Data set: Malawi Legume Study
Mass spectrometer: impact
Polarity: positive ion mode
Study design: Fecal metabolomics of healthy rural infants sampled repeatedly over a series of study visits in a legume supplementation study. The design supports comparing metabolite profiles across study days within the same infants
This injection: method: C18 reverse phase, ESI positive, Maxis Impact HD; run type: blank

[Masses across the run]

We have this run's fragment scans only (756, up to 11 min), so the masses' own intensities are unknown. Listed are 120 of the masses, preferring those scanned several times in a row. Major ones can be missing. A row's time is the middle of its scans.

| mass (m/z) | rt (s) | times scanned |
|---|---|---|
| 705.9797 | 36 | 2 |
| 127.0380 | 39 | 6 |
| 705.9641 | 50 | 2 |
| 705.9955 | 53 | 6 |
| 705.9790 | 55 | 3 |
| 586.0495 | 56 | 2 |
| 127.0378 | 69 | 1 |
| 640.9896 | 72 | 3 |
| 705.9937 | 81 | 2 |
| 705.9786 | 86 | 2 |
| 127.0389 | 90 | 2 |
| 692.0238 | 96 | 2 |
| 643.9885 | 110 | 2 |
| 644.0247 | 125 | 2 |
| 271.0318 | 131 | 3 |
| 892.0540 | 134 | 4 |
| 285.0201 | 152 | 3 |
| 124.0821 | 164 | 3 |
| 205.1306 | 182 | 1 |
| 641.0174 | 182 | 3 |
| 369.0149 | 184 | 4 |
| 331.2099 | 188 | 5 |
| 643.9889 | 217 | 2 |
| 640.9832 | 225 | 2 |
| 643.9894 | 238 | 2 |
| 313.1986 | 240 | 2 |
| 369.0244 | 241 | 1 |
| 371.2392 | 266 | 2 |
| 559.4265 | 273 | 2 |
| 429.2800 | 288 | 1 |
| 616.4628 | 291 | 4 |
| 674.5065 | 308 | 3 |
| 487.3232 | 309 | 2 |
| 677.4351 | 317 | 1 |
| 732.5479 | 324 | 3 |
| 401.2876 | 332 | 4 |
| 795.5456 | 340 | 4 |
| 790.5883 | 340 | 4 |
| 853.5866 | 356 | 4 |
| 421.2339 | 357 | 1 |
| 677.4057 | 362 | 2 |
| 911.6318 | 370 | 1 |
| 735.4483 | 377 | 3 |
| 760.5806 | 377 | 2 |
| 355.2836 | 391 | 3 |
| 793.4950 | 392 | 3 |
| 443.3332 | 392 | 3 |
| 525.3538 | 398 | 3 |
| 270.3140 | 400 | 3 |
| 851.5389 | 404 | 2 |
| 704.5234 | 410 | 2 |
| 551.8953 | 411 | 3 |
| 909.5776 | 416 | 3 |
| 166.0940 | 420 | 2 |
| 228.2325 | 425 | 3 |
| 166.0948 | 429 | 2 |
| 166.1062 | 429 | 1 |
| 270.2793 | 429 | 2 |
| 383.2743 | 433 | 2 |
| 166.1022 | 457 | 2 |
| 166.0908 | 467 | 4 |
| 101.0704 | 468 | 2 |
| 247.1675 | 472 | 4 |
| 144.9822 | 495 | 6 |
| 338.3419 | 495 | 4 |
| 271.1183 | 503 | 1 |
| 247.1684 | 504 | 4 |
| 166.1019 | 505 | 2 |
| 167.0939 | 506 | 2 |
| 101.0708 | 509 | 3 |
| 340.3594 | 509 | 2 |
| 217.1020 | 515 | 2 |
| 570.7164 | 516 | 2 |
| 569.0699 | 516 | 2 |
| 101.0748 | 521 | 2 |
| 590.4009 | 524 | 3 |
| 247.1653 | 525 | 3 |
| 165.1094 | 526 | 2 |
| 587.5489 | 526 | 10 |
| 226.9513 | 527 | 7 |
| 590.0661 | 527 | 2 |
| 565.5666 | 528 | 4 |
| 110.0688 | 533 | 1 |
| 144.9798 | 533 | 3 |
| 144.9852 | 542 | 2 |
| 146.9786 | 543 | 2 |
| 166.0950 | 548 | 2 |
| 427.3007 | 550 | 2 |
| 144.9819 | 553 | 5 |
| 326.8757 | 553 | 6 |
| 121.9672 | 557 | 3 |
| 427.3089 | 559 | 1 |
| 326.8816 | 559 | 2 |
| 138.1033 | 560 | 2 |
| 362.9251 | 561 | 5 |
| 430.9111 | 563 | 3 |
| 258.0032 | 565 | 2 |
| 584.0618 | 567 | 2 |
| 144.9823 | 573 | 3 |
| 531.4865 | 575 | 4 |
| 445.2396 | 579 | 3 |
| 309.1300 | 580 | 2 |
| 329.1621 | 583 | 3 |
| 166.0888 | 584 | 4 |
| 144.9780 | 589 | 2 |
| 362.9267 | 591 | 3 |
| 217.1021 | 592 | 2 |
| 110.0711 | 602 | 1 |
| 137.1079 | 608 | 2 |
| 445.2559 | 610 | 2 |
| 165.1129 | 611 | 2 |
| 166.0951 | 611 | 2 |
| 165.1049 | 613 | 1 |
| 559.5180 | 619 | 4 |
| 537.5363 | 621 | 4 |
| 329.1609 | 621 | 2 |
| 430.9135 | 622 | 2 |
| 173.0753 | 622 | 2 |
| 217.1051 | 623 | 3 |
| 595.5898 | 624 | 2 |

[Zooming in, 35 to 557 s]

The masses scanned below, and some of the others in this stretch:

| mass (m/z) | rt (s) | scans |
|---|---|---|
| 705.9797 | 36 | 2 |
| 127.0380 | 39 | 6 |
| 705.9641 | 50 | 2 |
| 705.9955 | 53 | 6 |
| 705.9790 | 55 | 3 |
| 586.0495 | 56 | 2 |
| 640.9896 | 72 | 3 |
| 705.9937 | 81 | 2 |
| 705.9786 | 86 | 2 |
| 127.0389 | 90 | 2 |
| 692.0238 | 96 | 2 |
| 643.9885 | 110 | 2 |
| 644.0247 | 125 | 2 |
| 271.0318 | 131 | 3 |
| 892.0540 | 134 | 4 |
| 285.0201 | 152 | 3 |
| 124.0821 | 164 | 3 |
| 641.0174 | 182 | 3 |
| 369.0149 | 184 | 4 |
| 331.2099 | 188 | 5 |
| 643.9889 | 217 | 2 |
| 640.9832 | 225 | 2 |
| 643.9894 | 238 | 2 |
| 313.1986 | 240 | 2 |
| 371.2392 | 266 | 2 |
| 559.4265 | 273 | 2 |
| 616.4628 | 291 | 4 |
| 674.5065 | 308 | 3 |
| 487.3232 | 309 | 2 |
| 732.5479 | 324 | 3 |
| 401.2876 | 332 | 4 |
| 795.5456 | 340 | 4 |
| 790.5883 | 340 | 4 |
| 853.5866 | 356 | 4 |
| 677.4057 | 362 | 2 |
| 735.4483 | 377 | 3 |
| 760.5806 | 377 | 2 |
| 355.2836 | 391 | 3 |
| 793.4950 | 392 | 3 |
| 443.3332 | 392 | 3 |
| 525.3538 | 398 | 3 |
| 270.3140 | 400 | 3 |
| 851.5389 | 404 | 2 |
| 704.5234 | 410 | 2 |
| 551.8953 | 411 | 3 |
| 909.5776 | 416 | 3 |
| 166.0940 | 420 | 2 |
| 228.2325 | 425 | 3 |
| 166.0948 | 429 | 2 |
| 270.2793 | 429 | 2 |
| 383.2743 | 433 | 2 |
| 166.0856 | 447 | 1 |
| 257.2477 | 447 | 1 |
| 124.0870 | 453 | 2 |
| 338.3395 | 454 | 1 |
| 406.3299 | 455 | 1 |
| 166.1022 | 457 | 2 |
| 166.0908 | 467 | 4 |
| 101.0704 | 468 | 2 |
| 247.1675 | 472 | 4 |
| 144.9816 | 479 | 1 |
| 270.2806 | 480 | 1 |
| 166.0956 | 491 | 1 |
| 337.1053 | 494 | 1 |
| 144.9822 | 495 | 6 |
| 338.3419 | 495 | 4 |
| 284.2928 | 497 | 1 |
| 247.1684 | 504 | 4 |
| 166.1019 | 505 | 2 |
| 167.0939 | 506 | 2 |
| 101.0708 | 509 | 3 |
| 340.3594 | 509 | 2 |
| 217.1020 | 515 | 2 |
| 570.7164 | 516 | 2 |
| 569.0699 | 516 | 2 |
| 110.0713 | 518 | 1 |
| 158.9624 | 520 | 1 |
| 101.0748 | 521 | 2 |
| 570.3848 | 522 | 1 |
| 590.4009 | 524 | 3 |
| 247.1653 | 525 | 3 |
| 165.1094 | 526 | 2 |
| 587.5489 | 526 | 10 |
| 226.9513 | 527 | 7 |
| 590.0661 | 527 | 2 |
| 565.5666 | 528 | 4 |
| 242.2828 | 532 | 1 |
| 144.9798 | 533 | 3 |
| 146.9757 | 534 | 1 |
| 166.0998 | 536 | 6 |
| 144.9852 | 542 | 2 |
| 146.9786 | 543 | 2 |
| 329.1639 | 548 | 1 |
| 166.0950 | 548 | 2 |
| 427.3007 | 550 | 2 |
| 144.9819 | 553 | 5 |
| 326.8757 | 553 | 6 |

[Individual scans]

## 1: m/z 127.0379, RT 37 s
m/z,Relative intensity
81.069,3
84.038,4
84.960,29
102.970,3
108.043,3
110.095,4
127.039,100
Likely inorganic or metal-containing ion. This scan alone may not settle the call. Estimated probability 0.68.

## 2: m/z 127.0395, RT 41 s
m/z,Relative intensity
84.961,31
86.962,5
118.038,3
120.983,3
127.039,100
Ion formula probably C6H7O3+. This scan alone may not settle the call.

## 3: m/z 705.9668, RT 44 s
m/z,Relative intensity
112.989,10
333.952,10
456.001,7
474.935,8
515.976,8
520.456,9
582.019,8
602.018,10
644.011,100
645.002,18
No confident match or formula.

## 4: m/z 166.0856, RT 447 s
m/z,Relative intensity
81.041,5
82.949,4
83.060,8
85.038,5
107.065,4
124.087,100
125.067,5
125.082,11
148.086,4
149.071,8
Ranked ion formulas (unconfirmed): C9H12NO2+ 0.49.

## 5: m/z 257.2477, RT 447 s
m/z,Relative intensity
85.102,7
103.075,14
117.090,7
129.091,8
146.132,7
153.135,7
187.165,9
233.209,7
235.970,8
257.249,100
Ion C16H33O2+, likely [M+H]+ of C16H32O2; structure open.

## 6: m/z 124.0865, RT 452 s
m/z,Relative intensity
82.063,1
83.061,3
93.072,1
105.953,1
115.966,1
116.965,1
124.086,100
Ion formula probably C6H10N3+.

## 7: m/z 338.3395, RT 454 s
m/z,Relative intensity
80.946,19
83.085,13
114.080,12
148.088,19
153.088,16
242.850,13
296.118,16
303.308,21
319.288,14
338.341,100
Ion formula probably C22H44NO+. This scan alone may not settle the call.

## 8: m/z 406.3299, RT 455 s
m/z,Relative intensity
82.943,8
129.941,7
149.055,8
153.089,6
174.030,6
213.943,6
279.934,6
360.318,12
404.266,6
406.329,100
Ion formula probably C25H44NO3+. This scan alone may not settle the call.

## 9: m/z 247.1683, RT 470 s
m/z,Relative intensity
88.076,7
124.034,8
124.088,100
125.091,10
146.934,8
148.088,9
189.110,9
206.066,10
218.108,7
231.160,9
Composition C12H19N6+; not identified further. This scan alone may not settle the call. Estimated probability 0.93.
Assigned peaks:
m/z 124.088 C6H10N3+ (loss of C6H9N3)
m/z 148.088 C8H10N3+ (loss of C4H9N3)

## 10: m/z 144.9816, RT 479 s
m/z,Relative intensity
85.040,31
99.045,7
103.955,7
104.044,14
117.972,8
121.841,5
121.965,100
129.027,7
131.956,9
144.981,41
Unassigned.

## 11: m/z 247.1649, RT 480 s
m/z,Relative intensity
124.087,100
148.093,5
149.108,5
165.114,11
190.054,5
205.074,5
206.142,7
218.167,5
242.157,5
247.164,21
Ion formula probably C12H19N6+. This scan alone may not settle the call. Estimated probability 0.80.
Assigned peaks:
m/z 124.087 C6H10N3+ (loss of C6H9N3)
m/z 149.108 C9H13N2+ (loss of C3H6N4)
m/z 165.114 C8H13N4+ (loss of C4H6N2)
m/z 247.164 C12H19N6+ precursor

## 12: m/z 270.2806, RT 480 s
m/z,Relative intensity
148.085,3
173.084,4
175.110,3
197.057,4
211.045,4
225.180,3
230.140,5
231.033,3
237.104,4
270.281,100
Ion formula probably C17H36NO+. This scan alone may not settle the call.

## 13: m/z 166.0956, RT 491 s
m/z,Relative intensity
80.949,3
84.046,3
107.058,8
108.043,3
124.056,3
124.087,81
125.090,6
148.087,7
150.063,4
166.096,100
Ranked ion formulas (unconfirmed): C6H13N3NaO+ 0.10.

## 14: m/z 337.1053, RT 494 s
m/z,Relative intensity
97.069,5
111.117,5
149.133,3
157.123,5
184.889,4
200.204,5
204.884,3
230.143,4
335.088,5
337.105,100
Composition C18H18NaO5+; not identified further. This ion alone may not settle the call.

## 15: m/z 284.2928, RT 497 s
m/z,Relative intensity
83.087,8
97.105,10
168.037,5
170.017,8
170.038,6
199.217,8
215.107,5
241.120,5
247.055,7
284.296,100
Ion formula probably C18H38NO+. This scan alone may not settle the call.

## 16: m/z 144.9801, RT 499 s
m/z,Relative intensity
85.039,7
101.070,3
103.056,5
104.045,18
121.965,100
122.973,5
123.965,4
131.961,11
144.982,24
Likely inorganic or metal-containing ion. Estimated probability 0.80.

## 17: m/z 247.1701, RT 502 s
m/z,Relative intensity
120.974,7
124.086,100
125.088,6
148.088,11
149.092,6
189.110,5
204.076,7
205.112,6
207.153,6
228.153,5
Ion formula probably C16H23O2+. This scan alone may not settle the call. Much of the strong signal is not assigned to this ion.

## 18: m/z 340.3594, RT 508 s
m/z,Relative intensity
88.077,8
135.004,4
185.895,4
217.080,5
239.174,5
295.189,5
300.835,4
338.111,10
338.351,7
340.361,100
Ion formula probably C22H46NO+. This scan alone may not settle the call.

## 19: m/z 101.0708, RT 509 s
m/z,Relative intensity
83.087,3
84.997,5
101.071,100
Ion formula probably C4H9N2O+.

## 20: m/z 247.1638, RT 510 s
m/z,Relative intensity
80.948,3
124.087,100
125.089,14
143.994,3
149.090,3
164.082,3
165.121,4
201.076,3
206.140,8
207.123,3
Ion formula probably C11H23N2O4+. This scan alone may not settle the call. Estimated probability 0.69.
Assigned peaks:
m/z 206.140 C9H20NO4+ (loss of C2H3N)

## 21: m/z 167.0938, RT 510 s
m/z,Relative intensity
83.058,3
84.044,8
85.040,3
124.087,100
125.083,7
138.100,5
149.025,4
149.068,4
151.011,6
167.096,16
Mass differences fit HNCO to 124.087. Ranked ion formulas (unconfirmed): C7H11N4O+ 0.09.

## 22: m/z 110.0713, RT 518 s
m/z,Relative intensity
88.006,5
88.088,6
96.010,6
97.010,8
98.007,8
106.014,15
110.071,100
Ion C5H8N3+, likely [M+H]+ of C5H7N3; structure open.

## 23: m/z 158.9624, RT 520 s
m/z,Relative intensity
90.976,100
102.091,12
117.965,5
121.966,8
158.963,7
Likely salt cluster ion. Estimated probability 0.80.

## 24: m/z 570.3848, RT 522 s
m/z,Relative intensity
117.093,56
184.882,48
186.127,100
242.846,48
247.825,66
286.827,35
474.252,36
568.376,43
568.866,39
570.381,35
No annotation.

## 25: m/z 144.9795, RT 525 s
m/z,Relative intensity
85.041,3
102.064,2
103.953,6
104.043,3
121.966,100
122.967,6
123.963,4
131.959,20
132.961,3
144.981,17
Likely inorganic or metal-containing ion. Estimated probability 0.80.

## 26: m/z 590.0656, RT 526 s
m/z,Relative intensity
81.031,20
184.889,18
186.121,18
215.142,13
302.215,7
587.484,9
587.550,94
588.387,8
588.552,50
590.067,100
Likely inorganic or metal-containing ion. Estimated probability 0.80.

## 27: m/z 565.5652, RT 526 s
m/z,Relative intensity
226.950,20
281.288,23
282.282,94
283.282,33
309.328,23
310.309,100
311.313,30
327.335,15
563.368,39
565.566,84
Ion formula probably C36H73N2O2+. This scan alone may not settle the call. Estimated probability 0.77.
Ranked candidates for C36H72N2O2 [M+H]+:
N-[2-(hexadecanoylamino)ethyl]octadecanamide, CCCCCCCCCCCCCCCCCC(=O)NCCNC(=O)CCCCCCCCCCCCCCC: 0.25
N-[4-(hexadecanoylamino)butyl]hexadecanamide, CCCCCCCCCCCCCCCC(=O)NCCCCNC(=O)CCCCCCCCCCCCCCC: 0.12
none of these: 0.63
Assigned peaks:
m/z 282.282 C18H36NO+
m/z 309.328 C20H41N2+
m/z 310.309 C20H40NO+
m/z 327.335 C20H43N2O+
m/z 565.566 C36H73N2O2+ precursor

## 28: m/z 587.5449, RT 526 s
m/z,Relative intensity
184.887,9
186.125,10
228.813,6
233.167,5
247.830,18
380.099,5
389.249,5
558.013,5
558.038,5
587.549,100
Ion formula probably C36H72N2NaO2+. This ion alone may not settle the call.

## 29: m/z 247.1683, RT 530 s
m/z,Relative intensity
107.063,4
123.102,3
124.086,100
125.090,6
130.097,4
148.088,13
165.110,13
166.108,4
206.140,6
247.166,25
Ion formula probably C12H19N6+. Estimated probability 0.74.
Assigned peaks:
m/z 124.086 C6H10N3+ (loss of C6H9N3)
m/z 206.140 C10H16N5+ (loss of C2H3N)
m/z 247.166 C12H19N6+ precursor

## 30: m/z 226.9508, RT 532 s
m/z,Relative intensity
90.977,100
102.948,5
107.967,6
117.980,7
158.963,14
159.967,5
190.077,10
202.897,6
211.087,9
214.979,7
Likely salt cluster ion. This scan alone may not settle the call. Estimated probability 0.95.

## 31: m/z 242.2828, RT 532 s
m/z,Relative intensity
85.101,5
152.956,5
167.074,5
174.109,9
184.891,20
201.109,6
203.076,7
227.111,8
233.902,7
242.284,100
Composition C16H36N+; not identified further. This scan alone may not settle the call.

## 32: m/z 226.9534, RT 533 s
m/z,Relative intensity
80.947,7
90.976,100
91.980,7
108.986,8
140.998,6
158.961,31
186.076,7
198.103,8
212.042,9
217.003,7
Likely salt cluster ion. Estimated probability 0.97.

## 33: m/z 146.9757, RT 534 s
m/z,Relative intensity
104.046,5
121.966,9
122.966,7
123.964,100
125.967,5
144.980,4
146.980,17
Likely inorganic or metal-containing ion. Estimated probability 0.80.

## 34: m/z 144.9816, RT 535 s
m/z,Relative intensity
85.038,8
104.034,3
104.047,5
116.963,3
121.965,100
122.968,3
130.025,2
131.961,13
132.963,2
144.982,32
Likely inorganic or metal-containing ion. Estimated probability 0.80.

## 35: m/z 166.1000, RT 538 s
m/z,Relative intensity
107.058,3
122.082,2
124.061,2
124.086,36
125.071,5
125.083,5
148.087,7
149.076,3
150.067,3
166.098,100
Ion C8H12N3O+, likely [M+H]+ of C8H11N3O; structure open. Estimated probability 0.80.
Ranked candidates for C8H11N3O [M+H]+:
N-(2,4-diaminophenyl)acetamide, CC(=O)Nc1ccc(N)cc1N: 0.06
CC(=O)Nc1ccc(C)c(N)n1 (in silico): 0.05
CC(=O)Nc1nc(N)ccc1C (in silico): 0.04
CC(=O)Nc1cc(C)cc(N)n1 (in silico): 0.04
none of these: 0.81
Assigned peaks:
m/z 124.086 C6H10N3+ (loss of C2H2O)
m/z 125.071 C6H9N2O+ (loss of C2H3N)
m/z 148.087 C8H10N3+ (loss of H2O)
m/z 150.067 C7H8N3O+ (loss of CH4)
m/z 166.098 C8H12N3O+ precursor

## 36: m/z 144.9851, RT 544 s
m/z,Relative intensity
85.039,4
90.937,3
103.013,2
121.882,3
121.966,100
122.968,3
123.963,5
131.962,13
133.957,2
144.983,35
Ion formula probably C5H2N2NaS+. Much of the strong signal is not assigned to this ion.

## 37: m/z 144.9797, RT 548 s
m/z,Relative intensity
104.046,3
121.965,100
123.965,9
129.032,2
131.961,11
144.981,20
Likely inorganic or metal-containing ion. Estimated probability 0.80.

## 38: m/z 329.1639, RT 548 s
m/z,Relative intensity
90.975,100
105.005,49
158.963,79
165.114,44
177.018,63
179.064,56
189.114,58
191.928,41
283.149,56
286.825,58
Not annotated.

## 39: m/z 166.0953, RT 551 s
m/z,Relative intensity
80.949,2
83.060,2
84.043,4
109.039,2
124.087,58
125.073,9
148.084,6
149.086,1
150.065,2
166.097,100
Mass differences fit H2O to 148.084. Ranked ion formulas (unconfirmed): C6H13N3NaO+ 0.12.

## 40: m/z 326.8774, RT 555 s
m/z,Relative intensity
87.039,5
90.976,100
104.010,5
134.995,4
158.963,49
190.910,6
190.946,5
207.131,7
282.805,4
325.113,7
Likely inorganic or metal-containing ion. Estimated probability 0.80.

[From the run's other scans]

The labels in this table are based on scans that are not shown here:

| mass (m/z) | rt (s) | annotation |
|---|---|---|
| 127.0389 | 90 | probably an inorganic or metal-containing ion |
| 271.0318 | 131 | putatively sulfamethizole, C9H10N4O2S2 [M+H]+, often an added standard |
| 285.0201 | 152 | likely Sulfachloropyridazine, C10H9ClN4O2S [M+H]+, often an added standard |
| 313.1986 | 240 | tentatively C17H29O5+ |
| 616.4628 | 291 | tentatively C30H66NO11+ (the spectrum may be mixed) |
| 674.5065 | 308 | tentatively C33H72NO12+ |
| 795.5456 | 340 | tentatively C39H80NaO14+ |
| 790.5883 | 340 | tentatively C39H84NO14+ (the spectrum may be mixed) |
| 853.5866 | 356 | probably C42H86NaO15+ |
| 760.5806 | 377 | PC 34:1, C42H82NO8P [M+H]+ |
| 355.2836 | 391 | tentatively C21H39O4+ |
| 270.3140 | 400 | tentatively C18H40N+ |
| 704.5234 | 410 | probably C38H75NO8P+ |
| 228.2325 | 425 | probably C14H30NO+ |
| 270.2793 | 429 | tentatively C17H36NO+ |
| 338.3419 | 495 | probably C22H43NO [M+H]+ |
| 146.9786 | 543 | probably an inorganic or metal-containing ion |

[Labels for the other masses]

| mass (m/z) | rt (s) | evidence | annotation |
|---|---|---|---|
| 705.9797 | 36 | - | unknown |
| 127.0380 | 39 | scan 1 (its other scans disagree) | probably an inorganic or metal-containing ion |
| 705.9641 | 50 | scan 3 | unknown |
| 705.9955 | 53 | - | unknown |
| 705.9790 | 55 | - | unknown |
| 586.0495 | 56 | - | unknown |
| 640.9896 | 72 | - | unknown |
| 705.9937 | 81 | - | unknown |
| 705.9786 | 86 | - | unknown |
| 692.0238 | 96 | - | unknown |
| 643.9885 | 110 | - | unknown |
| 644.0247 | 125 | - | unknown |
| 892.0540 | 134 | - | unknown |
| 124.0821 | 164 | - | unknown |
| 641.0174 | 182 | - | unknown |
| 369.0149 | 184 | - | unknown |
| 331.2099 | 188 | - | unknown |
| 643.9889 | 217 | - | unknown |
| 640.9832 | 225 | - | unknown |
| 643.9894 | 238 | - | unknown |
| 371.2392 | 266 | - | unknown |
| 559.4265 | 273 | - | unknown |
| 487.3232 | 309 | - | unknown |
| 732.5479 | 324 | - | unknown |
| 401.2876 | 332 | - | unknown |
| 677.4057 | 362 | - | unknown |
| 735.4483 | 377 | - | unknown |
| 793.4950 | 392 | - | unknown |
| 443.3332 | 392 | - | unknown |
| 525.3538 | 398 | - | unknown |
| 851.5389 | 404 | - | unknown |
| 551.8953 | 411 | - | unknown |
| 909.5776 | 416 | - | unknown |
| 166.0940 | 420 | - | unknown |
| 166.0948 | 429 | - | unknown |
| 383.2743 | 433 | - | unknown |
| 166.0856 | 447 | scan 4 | unknown |
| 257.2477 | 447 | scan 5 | probably C16H32O2 [M+H]+ |
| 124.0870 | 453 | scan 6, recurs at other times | tentatively C6H10N3+ (perhaps background, or a peak's tail) |
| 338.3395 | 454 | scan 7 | tentatively C22H44NO+ |
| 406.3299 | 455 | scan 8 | tentatively C25H44NO3+ |
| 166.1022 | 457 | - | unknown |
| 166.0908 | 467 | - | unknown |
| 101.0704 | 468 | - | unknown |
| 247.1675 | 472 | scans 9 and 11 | probably C12H19N6+ |
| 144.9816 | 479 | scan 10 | unknown |
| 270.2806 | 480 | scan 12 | tentatively C17H36NO+ |
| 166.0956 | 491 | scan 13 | unknown |
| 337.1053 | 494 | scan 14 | probably C18H18NaO5+ |
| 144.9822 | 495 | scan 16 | probably an inorganic or metal-containing ion |
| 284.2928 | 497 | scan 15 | tentatively C18H38NO+ |
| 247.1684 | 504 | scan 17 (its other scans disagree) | tentatively C16H23O2+ (the spectrum may be mixed) |
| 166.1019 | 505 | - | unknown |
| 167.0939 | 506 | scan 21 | unknown |
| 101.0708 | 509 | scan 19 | tentatively C4H9N2O+ |
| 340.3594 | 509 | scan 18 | tentatively C22H46NO+ |
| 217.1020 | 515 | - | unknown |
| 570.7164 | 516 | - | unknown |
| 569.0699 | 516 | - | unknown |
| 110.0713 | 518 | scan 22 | probably C5H7N3 [M+H]+ |
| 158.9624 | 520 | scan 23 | probably a salt cluster ion |
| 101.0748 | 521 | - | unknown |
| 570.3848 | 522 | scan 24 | unknown |
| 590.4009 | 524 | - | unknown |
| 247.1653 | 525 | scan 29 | tentatively C12H19N6+ |
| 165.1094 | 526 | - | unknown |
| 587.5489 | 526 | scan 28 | tentatively C36H72N2NaO2+ |
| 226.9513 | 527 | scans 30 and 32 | probably a salt cluster ion |
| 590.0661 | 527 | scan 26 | probably an inorganic or metal-containing ion |
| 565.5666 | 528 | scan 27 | tentatively C36H73N2O2+ |
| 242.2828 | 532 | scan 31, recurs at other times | probably C16H36N+ (perhaps background, or a peak's tail) |
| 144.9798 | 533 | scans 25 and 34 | probably an inorganic or metal-containing ion |
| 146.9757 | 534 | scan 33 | probably an inorganic or metal-containing ion |
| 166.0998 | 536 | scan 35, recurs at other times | probably C8H11N3O [M+H]+ (perhaps background, or a peak's tail) |
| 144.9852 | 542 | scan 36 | tentatively C5H2N2NaS+ (the spectrum may be mixed) |
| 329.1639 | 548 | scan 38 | unknown |
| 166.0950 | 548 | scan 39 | unknown |
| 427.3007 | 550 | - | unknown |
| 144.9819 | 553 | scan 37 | probably an inorganic or metal-containing ion |
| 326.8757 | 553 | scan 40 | probably an inorganic or metal-containing ion |